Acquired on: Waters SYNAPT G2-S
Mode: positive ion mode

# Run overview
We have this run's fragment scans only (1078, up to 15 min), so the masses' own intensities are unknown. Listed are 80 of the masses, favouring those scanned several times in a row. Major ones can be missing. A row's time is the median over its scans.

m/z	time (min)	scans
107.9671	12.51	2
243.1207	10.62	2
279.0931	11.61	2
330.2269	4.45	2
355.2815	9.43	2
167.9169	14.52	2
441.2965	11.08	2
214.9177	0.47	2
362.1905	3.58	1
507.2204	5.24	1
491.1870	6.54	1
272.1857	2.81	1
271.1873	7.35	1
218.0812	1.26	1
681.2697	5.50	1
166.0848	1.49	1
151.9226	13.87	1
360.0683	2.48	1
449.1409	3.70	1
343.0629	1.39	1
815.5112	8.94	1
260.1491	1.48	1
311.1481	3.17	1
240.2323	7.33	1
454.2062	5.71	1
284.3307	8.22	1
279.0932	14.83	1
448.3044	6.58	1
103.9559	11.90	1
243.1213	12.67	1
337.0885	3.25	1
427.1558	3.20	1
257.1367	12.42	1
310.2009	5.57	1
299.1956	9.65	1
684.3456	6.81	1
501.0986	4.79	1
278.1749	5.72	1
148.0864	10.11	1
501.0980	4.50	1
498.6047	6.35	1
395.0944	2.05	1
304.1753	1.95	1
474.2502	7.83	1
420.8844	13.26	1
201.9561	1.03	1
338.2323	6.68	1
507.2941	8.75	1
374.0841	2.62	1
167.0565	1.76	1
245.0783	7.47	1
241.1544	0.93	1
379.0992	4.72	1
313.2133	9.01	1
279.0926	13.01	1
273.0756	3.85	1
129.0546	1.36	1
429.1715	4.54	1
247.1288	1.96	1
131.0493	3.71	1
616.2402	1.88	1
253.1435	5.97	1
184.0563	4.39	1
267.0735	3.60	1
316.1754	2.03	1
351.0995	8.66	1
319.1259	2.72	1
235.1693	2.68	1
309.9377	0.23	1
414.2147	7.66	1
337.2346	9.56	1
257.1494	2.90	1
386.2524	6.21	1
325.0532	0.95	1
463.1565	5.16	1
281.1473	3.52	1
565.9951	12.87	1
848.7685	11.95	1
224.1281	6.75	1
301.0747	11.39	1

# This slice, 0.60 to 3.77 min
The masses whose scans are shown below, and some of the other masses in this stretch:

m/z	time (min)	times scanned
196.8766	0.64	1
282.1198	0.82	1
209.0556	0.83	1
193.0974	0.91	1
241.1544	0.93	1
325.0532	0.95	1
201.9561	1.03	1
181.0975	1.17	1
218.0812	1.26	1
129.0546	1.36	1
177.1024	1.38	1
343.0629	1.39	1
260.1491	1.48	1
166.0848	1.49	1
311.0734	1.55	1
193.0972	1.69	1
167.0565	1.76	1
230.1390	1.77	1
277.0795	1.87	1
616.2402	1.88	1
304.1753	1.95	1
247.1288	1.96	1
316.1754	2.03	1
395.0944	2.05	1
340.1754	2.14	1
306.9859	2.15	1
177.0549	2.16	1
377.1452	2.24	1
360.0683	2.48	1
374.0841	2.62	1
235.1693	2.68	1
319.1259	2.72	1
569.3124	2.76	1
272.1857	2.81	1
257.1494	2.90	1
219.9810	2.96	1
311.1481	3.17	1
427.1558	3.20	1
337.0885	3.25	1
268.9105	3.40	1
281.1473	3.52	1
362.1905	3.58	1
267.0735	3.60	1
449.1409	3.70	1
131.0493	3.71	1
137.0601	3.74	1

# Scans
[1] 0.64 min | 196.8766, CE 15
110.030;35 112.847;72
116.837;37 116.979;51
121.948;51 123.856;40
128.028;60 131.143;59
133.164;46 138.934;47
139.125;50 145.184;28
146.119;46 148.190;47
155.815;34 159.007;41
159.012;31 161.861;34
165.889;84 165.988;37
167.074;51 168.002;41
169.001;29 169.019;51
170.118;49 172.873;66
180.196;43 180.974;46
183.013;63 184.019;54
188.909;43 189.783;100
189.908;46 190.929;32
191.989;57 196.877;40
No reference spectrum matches. No confident formula.

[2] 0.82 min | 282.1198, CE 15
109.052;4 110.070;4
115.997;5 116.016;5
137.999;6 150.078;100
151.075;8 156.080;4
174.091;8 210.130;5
Tentative composition C11H16N5O4+. Likely class: Purine nucleosides.
Peak formulas, by exact mass: 109.052 C4H5N4+; 110.070 C5H8N3+; 150.078 C6H8N5+

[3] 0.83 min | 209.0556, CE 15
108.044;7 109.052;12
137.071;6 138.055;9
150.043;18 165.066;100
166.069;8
C9H9N2O4+; most likely C9H8N2O4 as [M+H]+. No structure assigned.
Peak formulas, by exact mass: 108.044 C6H6NO+; 137.071 C7H9N2O+ (C2O3 lost); 138.055 C7H8NO2+ (C2HNO2 lost); 165.066 C8H9N2O2+ (CO2 lost)

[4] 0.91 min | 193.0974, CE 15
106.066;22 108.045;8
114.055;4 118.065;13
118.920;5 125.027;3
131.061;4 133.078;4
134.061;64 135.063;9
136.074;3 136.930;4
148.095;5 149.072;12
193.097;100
Formula C10H12N2O2, ion [M+H]+. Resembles 3-Hydroxycotinine (CN1C(=O)C(O)CC1c1cccnc1) but not peak for peak; possibly an isomer. Compound class: Pyridines and derivatives.
Peak formulas, by exact mass: 118.065 C8H8N+ (C2H5NO2 lost); 131.061 C8H7N2+ (C2H6O2 lost); 134.061 C8H8NO+ (C2H5NO lost); 149.072 C8H9N2O+ (C2H4O lost); 193.097 C10H13N2O2+ (precursor)

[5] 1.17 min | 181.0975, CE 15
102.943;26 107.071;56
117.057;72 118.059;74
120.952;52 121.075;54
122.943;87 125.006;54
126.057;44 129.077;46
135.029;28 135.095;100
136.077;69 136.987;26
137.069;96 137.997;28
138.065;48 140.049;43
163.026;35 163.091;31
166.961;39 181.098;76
Tentative composition C9H13N2O2+. This ion alone may not settle the call. Some main peaks are unassigned, so the spectrum may be mixed. The spectrum may be mixed.

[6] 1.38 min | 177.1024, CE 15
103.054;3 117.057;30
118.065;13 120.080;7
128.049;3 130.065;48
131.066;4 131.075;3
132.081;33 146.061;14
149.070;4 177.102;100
C10H13N2O+; most likely C10H12N2O as [M+H]+. No structure assigned. Likely class: Pyridines and derivatives.
Peak formulas, by exact mass: 103.054 C8H7+ (C2H6N2O lost); 118.065 C8H8N+ (C2H5NO lost); 120.080 C8H10N+ (C2H3NO lost); 128.049 C9H6N+; 130.065 C9H8N+ (CH5NO lost); 132.081 C9H10N+ (CH3NO lost); 146.061 C9H8NO+ (CH5N lost); 149.070 C8H9N2O+ (C2H4 lost); 177.102 C10H13N2O+ (precursor)
Chance of each structure for C10H12N2O [M+H]+: cotinine, CN1C(=O)CCC1c1cccnc1: 21%; other: 79%

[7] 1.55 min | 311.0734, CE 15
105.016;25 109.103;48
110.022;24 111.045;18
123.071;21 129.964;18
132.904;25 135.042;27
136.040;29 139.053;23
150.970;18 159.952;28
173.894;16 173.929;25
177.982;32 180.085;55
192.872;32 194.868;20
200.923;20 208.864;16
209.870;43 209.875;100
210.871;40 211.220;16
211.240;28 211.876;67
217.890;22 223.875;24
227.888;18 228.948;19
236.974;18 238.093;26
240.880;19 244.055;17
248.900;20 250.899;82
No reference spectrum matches. No confident formula. Neutral losses: C6H8O6 to 135.042. Low-mass fragments fit 109.103 C8H13+.

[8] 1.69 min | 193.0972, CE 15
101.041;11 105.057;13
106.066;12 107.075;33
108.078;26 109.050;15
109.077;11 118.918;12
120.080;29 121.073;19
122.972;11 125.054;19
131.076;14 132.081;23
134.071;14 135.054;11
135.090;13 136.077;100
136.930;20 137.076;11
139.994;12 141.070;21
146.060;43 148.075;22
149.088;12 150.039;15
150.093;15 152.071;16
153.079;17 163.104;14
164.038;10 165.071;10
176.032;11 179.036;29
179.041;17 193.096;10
Tentative composition C10H13N2O2+.

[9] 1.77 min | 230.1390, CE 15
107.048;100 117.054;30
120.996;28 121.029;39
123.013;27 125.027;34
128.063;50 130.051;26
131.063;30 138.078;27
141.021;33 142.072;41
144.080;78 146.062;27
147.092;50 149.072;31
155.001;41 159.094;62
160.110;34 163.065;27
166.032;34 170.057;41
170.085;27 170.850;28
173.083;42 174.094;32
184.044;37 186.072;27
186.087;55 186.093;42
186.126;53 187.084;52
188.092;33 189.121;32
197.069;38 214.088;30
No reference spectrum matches. No confident formula. Neutral losses: C3H6 to 188.092. Low-mass fragments fit 117.054 C5H9O3+.

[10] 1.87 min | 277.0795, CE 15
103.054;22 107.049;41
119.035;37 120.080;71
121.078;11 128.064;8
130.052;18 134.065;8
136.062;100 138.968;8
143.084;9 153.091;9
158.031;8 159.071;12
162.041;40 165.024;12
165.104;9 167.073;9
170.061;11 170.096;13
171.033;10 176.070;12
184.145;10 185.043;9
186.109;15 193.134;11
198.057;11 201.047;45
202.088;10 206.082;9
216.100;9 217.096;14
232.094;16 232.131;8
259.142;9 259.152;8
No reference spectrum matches. No confident formula. Neutral losses: C2H8NO4P to 136.062.

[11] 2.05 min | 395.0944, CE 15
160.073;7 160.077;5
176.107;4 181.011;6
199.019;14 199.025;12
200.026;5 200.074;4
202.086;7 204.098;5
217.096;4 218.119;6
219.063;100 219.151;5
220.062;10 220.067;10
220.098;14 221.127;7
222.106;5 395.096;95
The ion is C16H20NaO10+. Likely class: Organooxygen compounds.
Peak formulas, by exact mass: 181.011 C6H6NaO5+; 199.025 C8H7O6+; 219.063 C10H12NaO4+; 395.096 C16H20NaO10+ (precursor)

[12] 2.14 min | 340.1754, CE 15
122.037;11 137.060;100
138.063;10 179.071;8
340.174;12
The ion is C17H26NO6+.
Peak formulas, by exact mass: 137.060 C8H9O2+; 179.071 C10H11O3+; 340.174 C17H26NO6+ (precursor)

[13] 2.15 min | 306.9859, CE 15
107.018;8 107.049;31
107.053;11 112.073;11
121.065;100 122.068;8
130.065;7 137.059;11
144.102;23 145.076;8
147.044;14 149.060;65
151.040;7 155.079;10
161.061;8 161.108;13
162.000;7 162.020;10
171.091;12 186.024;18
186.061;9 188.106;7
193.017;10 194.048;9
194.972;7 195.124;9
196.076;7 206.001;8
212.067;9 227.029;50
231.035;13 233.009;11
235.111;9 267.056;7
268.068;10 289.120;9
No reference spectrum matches. No confident formula. Neutral losses: SO3 to 227.029.

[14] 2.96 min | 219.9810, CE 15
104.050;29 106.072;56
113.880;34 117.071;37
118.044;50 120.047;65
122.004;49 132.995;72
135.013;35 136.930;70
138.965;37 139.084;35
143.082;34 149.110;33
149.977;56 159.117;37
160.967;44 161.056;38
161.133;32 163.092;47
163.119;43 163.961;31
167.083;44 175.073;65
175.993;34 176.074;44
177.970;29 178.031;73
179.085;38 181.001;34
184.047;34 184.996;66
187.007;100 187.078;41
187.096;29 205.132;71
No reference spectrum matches. No confident formula. Neutral losses: C2H2O to 177.970, CO2 to 175.993, H3PO4 to 122.004.

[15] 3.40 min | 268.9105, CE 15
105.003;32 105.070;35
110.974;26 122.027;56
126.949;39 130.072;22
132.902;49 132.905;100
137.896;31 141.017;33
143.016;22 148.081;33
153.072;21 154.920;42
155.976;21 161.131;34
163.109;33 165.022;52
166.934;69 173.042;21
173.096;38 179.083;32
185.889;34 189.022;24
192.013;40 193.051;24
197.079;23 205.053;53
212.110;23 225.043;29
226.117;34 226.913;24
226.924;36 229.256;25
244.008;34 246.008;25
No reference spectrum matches. No confident formula. The spectrum may be mixed.

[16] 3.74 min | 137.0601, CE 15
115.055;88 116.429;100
Tentative composition C8H9O2+. May be an in-source fragment. Some main peaks are unassigned, so the spectrum may be mixed.

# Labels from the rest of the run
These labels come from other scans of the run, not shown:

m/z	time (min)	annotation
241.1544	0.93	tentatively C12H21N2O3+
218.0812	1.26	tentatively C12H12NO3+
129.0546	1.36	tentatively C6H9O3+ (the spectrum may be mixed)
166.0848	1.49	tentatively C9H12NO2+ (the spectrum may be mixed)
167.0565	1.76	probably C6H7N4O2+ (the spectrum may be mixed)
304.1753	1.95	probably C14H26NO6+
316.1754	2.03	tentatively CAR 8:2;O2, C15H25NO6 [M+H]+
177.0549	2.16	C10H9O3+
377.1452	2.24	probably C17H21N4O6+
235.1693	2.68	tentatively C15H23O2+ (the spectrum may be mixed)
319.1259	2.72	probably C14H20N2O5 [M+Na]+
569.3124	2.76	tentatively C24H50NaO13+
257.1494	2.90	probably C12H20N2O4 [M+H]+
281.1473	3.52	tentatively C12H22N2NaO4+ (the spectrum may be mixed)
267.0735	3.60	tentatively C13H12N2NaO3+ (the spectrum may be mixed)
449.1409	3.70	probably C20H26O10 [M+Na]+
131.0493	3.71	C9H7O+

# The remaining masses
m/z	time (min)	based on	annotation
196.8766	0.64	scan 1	unknown
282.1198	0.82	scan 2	tentatively C11H16N5O4+
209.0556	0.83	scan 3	probably C9H8N2O4 [M+H]+
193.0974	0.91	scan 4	tentatively 3-Hydroxycotinine or an isomer, C10H12N2O2 [M+H]+
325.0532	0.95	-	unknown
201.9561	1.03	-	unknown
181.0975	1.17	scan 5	tentatively C9H13N2O2+ (the spectrum may be mixed)
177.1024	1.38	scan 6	probably C10H12N2O [M+H]+
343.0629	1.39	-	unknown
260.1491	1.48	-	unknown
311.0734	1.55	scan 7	unknown
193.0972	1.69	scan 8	tentatively C10H13N2O2+
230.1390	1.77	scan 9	unknown
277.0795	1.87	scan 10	unknown
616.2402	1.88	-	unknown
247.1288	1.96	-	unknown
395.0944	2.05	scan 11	C16H20NaO10+
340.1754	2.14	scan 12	C17H26NO6+
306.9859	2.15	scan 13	unknown
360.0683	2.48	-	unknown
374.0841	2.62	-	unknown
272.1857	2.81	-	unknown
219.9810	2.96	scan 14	unknown
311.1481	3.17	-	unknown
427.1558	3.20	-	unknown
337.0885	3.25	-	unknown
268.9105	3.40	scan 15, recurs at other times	unknown (perhaps background, or a peak's tail)
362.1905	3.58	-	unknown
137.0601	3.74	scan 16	tentatively C8H9O2+ (the spectrum may be mixed)